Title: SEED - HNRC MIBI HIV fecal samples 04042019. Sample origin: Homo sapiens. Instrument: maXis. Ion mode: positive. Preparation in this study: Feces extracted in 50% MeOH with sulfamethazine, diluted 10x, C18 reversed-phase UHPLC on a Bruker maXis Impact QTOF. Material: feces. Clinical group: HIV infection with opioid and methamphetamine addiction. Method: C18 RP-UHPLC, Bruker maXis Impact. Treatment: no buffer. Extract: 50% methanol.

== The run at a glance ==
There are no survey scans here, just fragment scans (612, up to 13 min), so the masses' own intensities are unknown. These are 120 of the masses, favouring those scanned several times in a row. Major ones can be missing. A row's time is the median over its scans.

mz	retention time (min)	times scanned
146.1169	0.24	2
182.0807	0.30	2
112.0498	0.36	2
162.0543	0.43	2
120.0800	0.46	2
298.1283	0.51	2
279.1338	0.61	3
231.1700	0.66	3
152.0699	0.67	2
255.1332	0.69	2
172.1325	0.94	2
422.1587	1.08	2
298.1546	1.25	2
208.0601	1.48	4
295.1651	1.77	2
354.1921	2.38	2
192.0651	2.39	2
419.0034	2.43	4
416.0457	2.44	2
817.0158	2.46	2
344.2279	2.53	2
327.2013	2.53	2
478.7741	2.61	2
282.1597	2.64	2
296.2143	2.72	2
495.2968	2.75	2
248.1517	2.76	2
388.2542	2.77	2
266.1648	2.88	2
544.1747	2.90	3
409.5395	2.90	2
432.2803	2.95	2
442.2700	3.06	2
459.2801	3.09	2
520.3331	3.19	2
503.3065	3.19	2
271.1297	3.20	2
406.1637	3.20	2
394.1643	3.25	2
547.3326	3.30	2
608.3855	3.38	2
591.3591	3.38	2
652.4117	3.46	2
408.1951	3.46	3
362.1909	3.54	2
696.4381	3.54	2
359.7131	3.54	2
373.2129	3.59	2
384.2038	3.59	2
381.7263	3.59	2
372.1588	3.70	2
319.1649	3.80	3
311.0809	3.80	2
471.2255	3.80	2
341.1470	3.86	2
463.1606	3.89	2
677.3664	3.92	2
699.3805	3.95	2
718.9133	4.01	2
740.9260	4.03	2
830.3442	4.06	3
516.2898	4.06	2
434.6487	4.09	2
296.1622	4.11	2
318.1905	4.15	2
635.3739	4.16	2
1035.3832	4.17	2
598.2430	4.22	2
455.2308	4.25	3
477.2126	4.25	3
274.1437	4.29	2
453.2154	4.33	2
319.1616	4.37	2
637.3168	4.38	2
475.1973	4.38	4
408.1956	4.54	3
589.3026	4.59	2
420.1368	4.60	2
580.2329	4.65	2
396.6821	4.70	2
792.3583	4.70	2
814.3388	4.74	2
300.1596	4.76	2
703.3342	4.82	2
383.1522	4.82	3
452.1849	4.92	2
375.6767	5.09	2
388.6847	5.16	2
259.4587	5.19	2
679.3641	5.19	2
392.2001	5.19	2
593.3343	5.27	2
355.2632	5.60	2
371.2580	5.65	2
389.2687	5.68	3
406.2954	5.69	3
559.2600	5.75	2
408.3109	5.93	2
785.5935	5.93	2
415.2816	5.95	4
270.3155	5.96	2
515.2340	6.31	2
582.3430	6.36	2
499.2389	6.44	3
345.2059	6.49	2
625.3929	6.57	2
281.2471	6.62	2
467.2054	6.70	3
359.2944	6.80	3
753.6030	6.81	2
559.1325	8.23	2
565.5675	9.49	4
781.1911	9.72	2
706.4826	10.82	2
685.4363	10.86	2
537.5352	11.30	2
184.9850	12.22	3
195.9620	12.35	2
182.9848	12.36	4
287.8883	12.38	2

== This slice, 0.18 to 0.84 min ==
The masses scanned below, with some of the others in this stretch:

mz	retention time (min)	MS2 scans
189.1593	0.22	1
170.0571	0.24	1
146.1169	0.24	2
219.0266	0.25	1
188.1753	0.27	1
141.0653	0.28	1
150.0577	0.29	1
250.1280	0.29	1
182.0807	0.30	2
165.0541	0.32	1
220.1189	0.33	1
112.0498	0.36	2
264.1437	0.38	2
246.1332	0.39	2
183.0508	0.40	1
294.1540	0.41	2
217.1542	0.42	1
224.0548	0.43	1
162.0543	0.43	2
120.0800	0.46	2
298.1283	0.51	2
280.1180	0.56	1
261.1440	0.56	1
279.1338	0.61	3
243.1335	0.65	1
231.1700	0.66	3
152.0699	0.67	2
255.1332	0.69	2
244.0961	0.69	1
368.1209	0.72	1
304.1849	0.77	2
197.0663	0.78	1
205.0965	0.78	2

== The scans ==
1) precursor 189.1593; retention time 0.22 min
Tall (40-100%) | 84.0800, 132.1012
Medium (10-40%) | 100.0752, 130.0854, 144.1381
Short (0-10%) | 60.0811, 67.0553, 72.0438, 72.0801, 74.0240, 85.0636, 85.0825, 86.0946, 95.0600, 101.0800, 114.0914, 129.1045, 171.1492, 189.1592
Ion formula C9H21N2O2+; adduct and structure open. Estimated probability 1.00.
Fragment ions: 72.0801: C4H10N+ (loss of C5H11NO2) | 84.0800: C5H10N+ (loss of C4H11NO2) | 100.0752: C5H10NO+ (loss of C4H11NO) | 130.0854: C6H12NO2+ (loss of C3H9N) | 132.1012: C6H14NO2+ (loss of C3H7N) | 144.1381: C8H18NO+ (loss of CH3NO) | 171.1492: C9H19N2O+ (loss of H2O) | 189.1592: precursor

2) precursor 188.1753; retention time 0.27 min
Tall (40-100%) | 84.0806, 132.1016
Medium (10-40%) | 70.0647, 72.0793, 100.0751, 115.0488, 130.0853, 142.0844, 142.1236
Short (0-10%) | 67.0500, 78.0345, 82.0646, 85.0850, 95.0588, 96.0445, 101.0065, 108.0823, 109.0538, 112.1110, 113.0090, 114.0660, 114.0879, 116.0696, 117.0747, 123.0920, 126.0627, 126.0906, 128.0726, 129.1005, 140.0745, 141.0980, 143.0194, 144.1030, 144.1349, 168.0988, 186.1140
C9H22N3O+; most likely C9H21N3O as [M+H]+. No structure assigned. Estimated probability 0.97.
Fragment ions: 70.0647: C4H8N+ (loss of C5H14N2O) | 82.0646: C5H8N+ | 84.0806: C5H10N+ (loss of C4H12N2O) | 96.0445: C5H6NO+ | 100.0751: C5H10NO+ (loss of C4H12N2) | 112.1110: C7H14N+ (loss of C2H8N2O)
Chance of each structure for C9H21N3O [M+H]+: N1-Acetylspermidine, CC(=O)NCCCNCCCCN, p=7% | N8-Acetylspermidine, CC(=O)NCCCCNCCCN, p=4% | not listed, p=89%

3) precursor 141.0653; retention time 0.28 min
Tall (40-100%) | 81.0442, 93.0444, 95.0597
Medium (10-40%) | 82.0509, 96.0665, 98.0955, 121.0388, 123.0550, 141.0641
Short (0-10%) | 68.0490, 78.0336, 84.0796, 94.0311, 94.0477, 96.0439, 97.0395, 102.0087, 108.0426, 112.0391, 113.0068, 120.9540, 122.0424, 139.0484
C6H9N2O2+; most likely C6H8N2O2 as [M+H]+. No structure assigned. Estimated probability 0.98.
Fragment ions: 68.0490: C4H6N+ (loss of C2H3NO2) | 81.0442: C4H5N2+ (loss of C2H4O2) | 93.0444: C5H5N2+ (loss of CH4O2) | 95.0597: C5H7N2+ (loss of CH2O2) | 96.0439: C5H6NO+ (loss of CH3NO) | 112.0391: C5H6NO2+ (loss of CH3N) | 123.0550: C6H7N2O+ (loss of H2O) | 141.0641: precursor
Chance of each structure for C6H8N2O2 [M+H]+: imidazole propionate, O=C(O)CCc1c[nH]cn1, p=36% | 1-hydroxy-3-(1H-imidazol-4-yl)propan-2-one, O=C(CO)Cc1c[nH]cn1, p=4% | not listed, p=60%

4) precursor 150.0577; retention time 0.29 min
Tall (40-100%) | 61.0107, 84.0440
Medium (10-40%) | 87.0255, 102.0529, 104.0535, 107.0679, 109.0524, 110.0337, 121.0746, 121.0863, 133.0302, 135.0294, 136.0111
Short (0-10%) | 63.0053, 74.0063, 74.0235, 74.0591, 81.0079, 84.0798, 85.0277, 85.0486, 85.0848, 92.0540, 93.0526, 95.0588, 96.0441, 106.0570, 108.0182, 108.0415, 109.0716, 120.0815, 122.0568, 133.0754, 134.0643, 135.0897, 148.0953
Ion formula C5H12NO2S+; adduct and structure open. Estimated probability 1.00.
Fragment ions: 61.0107: C2H5S+ (loss of C3H7NO2) | 74.0063: C2H4NS+ (loss of C3H8O2) | 74.0235: C2H4NO2+ (loss of C3H8S) | 74.0591: C3H8NO+ (loss of C2H4OS) | 84.0440: C4H6NO+ | 84.0798: C5H10N+ (loss of H2O2S) | 85.0277: C4H5O2+ | 87.0255: C4H7S+ (loss of CH5NO2) | 96.0441: C5H6NO+ | 133.0302: C5H9O2S+ (loss of NH3)

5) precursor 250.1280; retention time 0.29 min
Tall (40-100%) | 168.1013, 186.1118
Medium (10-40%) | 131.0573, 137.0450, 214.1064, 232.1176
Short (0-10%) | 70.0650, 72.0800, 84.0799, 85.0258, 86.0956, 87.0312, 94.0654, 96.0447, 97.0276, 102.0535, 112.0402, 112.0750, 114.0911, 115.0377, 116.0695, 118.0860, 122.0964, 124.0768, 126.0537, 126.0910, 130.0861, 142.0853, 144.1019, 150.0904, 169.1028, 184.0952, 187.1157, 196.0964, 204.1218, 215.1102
C10H20NO6+; most likely C10H19NO6 as [M+H]+. No structure assigned. Estimated probability 0.98. Class: Carboxylic acids and derivatives.
Fragment ions: 84.0799: C5H10N+ (loss of C5H10O6) | 114.0911: C6H12NO+ (loss of C4H8O5) | 116.0695: C5H10NO2+ (loss of C5H10O4) | 150.0904: C9H12NO+ | 168.1013: C9H14NO2+ | 186.1118: C9H16NO3+ (loss of CH2O2 + H2O) | 204.1218: C9H18NO4+ (loss of CH2O2) | 214.1064: C10H16NO4+ (loss of 2 H2O) | 232.1176: C10H18NO5+ (loss of H2O)
Chance of each structure for C10H19NO6 [M+H]+: CC(C)C(NCC(=O)C(O)C(O)CO)C(=O)O, p=30% | O=C(O)CCCCNCC1(O)OCC(O)C1O, p=8% | not listed, p=62%

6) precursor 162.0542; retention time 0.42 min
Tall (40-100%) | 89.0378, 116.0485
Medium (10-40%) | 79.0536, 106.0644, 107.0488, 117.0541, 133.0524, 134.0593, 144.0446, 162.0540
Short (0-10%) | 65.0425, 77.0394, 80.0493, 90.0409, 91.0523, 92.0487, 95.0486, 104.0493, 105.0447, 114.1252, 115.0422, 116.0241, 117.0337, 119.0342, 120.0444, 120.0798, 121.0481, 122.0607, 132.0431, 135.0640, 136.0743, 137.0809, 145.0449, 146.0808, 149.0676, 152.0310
Ion formula C9H8NO2+; adduct and structure open. Estimated probability 1.00.
Fragment ions: 79.0536: C6H7+ (loss of C3HNO2) | 89.0378: C7H5+ (loss of C2H3NO2) | 106.0644: C7H8N+ (loss of C2O2) | 107.0488: C7H7O+ (loss of C2HNO) | 116.0485: C8H6N+ (loss of CH2O2) | 117.0337: C8H5O+ (loss of CH3NO) | 120.0444: C7H6NO+ (loss of C2H2O) | 133.0524: C8H7NO+• | 134.0593: C8H8NO+ (loss of CO) | 144.0446: C9H6NO+ (loss of H2O) | 162.0540: precursor

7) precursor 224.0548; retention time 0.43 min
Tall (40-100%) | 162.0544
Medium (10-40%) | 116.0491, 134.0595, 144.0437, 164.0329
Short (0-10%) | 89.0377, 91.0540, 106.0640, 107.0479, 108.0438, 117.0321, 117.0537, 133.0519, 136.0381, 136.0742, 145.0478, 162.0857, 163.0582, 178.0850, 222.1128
C10H10NO5+; most likely C10H9NO5 as [M+H]+. No structure assigned. Estimated probability 0.89.
Fragment ions: 106.0640: C7H8N+ (loss of C3H2O5) | 116.0491: C8H6N+ (loss of C2H4O5) | 134.0595: C8H8NO+ (loss of C2H2O4) | 144.0437: C9H6NO+ (loss of CH4O4) | 162.0544: C9H8NO2+ (loss of CH2O3) | 164.0329: C8H6NO3+ (loss of C2H4O2)
Chance of each structure for C10H9NO5 [M+H]+: 2,3-dihydro-3,5-dihydroxy-2-oxo-3-indoleacetic acid, O=C(O)CC1(O)C(=O)Nc2ccc(O)cc21, p=45% | not listed, p=55%

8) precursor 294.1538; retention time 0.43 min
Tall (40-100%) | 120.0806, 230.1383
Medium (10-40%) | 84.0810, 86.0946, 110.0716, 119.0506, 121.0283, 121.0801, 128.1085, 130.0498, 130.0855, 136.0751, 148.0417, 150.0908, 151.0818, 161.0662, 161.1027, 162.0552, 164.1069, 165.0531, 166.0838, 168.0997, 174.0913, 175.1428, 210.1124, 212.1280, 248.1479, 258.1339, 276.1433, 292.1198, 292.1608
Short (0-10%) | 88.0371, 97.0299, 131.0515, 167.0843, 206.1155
[M+H]+ of C12H23NO7; a weak lead is CC(C)CC(NC(C=O)C(O)C(O)C(O)CO)C(=O)O or something close to it. Estimated probability 0.52.
Fragment ions: 84.0810: C5H10N+ | 120.0806: C8H10N+ | 121.0283: C7H5O2+ | 130.0498: C5H8NO3+ (loss of C7H16O4) | 130.0855: C6H12NO2+ (loss of C6H12O5) | 136.0751: C8H10NO+ | 150.0908: C9H12NO+ | 164.1069: C10H14NO+ | 165.0531: C9H9O3+ | 174.0913: C11H12NO+ | 210.1124: C11H16NO3+ | 212.1280: C11H18NO3+ | 230.1383: C11H20NO4+ (loss of CH2O2 + H2O) | 248.1479: C11H22NO5+ (loss of CH2O2) | 276.1433: C12H22NO6+ (loss of H2O)
Chance of each structure for C12H23NO7 [M+H]+: CC(C)CC(NC(C=O)C(O)C(O)C(O)CO)C(=O)O, p=37% | CCC(C)C(NC(C=O)C(O)C(O)C(O)CO)C(=O)O (in silico), p=5% | not listed, p=58%

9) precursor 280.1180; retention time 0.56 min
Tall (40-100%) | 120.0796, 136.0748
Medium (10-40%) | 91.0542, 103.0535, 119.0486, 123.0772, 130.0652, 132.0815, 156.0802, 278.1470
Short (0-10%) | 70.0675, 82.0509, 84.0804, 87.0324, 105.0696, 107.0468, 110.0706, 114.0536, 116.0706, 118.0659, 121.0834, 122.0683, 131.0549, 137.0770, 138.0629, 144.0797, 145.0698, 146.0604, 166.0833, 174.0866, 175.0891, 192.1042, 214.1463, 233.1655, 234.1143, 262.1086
Tentative composition C14H18NO5+. Estimated probability 0.77. Class: Carboxylic acids and derivatives.
Fragment ions: 84.0804: C5H10N+ (loss of C9H8O5) | 91.0542: C7H7+ (loss of C7H11NO5) | 103.0535: C8H7+ (loss of C6H11NO5) | 105.0696: C8H9+ (loss of C6H9NO5) | 114.0536: C5H8NO2+ (loss of C9H10O3) | 116.0706: C5H10NO2+ (loss of C9H8O3) | 119.0486: C8H7O+ (loss of C6H11NO4) | 120.0796: C8H10N+ (loss of C6H8O5) | 130.0652: C9H8N+ (loss of C5H10O5) | 136.0748: C8H10NO+ (loss of C6H8O4) | 144.0797: C10H10N+ (loss of C4H8O5) | 156.0802: C11H10N+ (loss of C3H8O5)

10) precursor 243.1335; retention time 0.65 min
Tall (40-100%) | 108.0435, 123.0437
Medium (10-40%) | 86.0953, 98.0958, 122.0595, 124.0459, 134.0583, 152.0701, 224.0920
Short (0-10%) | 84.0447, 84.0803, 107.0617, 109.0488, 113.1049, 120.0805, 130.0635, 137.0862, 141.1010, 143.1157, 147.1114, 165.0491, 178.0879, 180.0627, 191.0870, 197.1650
Tentative composition C11H19N2O4+. Estimated probability 0.82.
Fragment ions: 84.0447: C4H6NO+ (loss of C7H13NO3) | 84.0803: C5H10N+ (loss of C6H9NO4) | 86.0953: C5H12N+ (loss of C6H7NO4) | 98.0958: C6H12N+ (loss of C5H7NO4) | 108.0435: C6H6NO+ (loss of C5H13NO3) | 120.0805: C8H10N+ (loss of C3H9NO4) | 122.0595: C7H8NO+ (loss of C4H11NO3) | 123.0437: C7H7O2+ (loss of C4H12N2O2) | 141.1010: C7H13N2O+ (loss of C4H6O3) | 147.1114: C6H15N2O2+ (loss of C5H4O2) | 152.0701: C8H10NO2+ (loss of C3H9NO2)

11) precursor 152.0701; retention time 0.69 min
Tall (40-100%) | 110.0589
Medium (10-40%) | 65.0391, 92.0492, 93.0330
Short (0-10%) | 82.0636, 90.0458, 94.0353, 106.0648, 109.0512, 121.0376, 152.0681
[M+H]+ of Acetaminophen (C8H9NO2); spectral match. CC(=O)Nc1ccc(O)cc1 Could also be 3-Acetamidophenol (CC(=O)Nc1cccc(O)c1).
Fragment ions: 65.0391: C5H5+ (loss of C3H5NO2) | 92.0492: C6H6N+ (loss of C2H4O2) | 93.0330: C6H5O+ (loss of C2H5NO) | 110.0589: C6H8NO+ (loss of C2H2O) | 152.0681: precursor

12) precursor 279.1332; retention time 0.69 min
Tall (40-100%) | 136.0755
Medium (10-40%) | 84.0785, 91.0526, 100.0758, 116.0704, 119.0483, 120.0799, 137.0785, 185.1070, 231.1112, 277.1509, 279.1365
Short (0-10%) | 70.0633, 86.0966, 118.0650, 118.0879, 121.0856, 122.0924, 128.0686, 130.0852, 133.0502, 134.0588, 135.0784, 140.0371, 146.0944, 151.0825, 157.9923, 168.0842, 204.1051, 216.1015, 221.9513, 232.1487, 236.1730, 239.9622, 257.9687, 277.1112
C14H19N2O4+; most likely C14H18N2O4 as [M+H]+. No structure assigned. Estimated probability 0.79. Class: Carboxylic acids and derivatives.
Fragment ions: 86.0966: C5H12N+ (loss of C9H7NO4) | 100.0758: C5H10NO+ (loss of C9H9NO3) | 116.0704: C5H10NO2+ (loss of C9H9NO2) | 118.0650: C8H8N+ (loss of C6H11NO4) | 119.0483: C8H7O+ (loss of C6H12N2O3) | 120.0799: C8H10N+ (loss of C6H9NO4) | 130.0852: C6H12NO2+ (loss of C8H7NO2) | 134.0588: C8H8NO+ (loss of C6H11NO3) | 136.0755: C8H10NO+ (loss of C6H9NO3) | 185.1070: C12H13N2+ (loss of C2H6O4) | 216.1015: C13H14NO2+ (loss of CH5NO2) | 231.1112: C13H15N2O2+ (loss of CH4O2)

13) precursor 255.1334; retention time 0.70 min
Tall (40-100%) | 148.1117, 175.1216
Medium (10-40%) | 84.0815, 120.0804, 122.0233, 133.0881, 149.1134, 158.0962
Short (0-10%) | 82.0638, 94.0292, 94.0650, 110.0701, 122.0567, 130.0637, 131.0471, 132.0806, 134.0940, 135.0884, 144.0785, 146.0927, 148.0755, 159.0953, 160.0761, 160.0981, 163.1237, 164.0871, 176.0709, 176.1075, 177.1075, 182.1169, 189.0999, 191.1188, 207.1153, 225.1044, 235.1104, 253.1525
C12H19N2O4+; most likely C12H18N2O4 as [M+H]+. No structure assigned. Estimated probability 0.87.
Fragment ions: 82.0638: C5H8N+ (loss of C7H11NO4) | 94.0292: C5H4NO+ (loss of C7H15NO3) | 94.0650: C6H8N+ (loss of C6H11NO4) | 120.0804: C8H10N+ (loss of C4H9NO4) | 122.0233: C6H4NO2+ (loss of C6H15NO2) | 130.0637: C9H8N+ | 132.0806: C9H10N+ (loss of C3H9NO4) | 133.0881: C9H11N+• | 148.0755: C9H10NO+ (loss of C3H9NO3) | 148.1117: C10H14N+ (loss of C2H5NO4) | 158.0962: C11H12N+ | 175.1216: C11H15N2+ (loss of CH4O4) | 182.1169: C10H16NO2+ (loss of C2H3NO2)

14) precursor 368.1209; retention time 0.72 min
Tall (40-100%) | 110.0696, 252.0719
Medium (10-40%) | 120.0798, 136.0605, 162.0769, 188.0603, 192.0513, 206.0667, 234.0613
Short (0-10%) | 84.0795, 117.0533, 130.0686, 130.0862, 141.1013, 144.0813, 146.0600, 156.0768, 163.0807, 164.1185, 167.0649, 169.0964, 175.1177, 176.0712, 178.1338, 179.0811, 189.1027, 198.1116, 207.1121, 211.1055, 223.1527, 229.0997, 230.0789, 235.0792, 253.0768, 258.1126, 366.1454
C14H18N5O7+; most likely C14H17N5O7 as [M+H]+. No structure assigned. Estimated probability 0.95.
Fragment ions: 84.0795: C5H10N+ | 117.0533: C5H9O3+ | 120.0798: C8H10N+ | 146.0600: C9H8NO+ | 156.0768: C6H10N3O2+ | 162.0769: C7H8N5+ | 178.1338: C10H16N3+ (loss of C4H2N2O7) | 179.0811: C9H11N2O2+ (loss of C5H7N3O5) | 192.0513: C7H6N5O2+ (loss of C7H12O5) | 198.1116: C10H16NO3+ (loss of C4H2N4O4) | 206.0667: C8H8N5O2+ (loss of C6H10O5) | 207.1121: C11H15N2O2+ (loss of C3H3N3O5) | 234.0613: C9H8N5O3+ (loss of C5H10O4) | 235.0792: C9H15O7+ (loss of C5H3N5) | 252.0719: C9H10N5O4+ (loss of C5H8O3)
Chance of each structure for C14H17N5O7 [M+H]+: O=C(O)CC(Nc1ncnc2c1ncn2C1CC(O)C(CO)O1)C(=O)O (in silico), p=22% | not listed, p=78%

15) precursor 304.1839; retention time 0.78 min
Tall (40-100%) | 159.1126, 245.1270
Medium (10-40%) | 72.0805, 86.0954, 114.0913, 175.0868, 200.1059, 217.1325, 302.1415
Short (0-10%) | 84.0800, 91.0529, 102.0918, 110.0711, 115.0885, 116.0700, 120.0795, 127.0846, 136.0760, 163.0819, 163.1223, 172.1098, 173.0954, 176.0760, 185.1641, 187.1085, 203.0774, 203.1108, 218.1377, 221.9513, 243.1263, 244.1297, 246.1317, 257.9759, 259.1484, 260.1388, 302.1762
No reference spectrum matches. No confident formula. Small ions: 163.1223 C10H15N2+, 120.0795 C8H10N+, 86.0954 C5H12N+, 84.0800 C5H10N+, 72.0805 C4H10N+.

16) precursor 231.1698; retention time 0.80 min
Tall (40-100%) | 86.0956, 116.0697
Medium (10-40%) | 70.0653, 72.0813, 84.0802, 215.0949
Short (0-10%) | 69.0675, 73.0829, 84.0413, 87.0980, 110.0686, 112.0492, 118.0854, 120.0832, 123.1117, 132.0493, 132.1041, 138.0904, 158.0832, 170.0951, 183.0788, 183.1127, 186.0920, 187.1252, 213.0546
C11H23N2O3+; most likely C11H22N2O3 as [M+H]+. No structure assigned. A better scan would help confirm this. Estimated probability 0.92.
Fragment ions: 70.0653: C4H8N+ (loss of C7H15NO3) | 72.0813: C4H10N+ (loss of C7H13NO3) | 84.0802: C5H10N+ (loss of C6H13NO3) | 86.0956: C5H12N+ (loss of C6H11NO3) | 116.0697: C5H10NO2+ (loss of C6H13NO) | 138.0904: C8H12NO+ | 183.1127: C9H15N2O2+

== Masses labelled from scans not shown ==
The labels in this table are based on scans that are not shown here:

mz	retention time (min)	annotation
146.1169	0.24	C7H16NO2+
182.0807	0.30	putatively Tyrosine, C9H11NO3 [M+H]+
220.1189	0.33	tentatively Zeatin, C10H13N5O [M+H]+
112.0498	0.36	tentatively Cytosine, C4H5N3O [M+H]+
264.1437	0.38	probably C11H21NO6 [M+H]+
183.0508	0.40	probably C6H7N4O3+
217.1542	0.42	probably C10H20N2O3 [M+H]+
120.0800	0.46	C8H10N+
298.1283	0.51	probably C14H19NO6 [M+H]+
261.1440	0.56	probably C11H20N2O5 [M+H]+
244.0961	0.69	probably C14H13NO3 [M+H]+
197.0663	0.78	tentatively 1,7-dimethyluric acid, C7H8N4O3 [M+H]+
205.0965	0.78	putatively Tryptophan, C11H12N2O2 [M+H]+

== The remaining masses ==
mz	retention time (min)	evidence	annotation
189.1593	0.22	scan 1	C9H21N2O2+
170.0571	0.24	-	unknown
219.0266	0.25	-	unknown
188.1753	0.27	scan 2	probably C9H21N3O [M+H]+
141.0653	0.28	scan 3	probably C6H8N2O2 [M+H]+
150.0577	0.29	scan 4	C5H12NO2S+
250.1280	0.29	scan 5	probably C10H19NO6 [M+H]+
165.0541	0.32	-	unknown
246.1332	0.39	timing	probably [M+H-H2O]+ of the molecule that gives 264.1437 (C11H21NO6)
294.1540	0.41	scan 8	tentatively CC(C)CC(NC(C=O)C(O)C(O)C(O)CO)C(=O)O or an isomer, C12H23NO7 [M+H]+
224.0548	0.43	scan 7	probably C10H9NO5 [M+H]+
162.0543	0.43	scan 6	C9H8NO2+
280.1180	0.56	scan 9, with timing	probably [M+H-H2O]+ of the molecule that gives 298.1283 (C14H19NO6)
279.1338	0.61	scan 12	probably C14H18N2O4 [M+H]+
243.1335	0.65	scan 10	tentatively C11H19N2O4+
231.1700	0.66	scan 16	probably C11H22N2O3 [M+H]+
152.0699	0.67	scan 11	putatively Acetaminophen or an isomer, C8H9NO2 [M+H]+
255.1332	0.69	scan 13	probably C12H18N2O4 [M+H]+
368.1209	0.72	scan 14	probably C14H17N5O7 [M+H]+
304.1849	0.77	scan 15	unknown

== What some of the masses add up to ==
- At 0.38 min, 2 masses probably come from one molecule, C11H21NO6: 264.1437 [M+H]+ and 246.1332 [M+H-H2O]+.
- At 0.51 min, 2 masses probably come from one molecule, C14H19NO6: 298.1283 [M+H]+ and 280.1180 [M+H-H2O]+.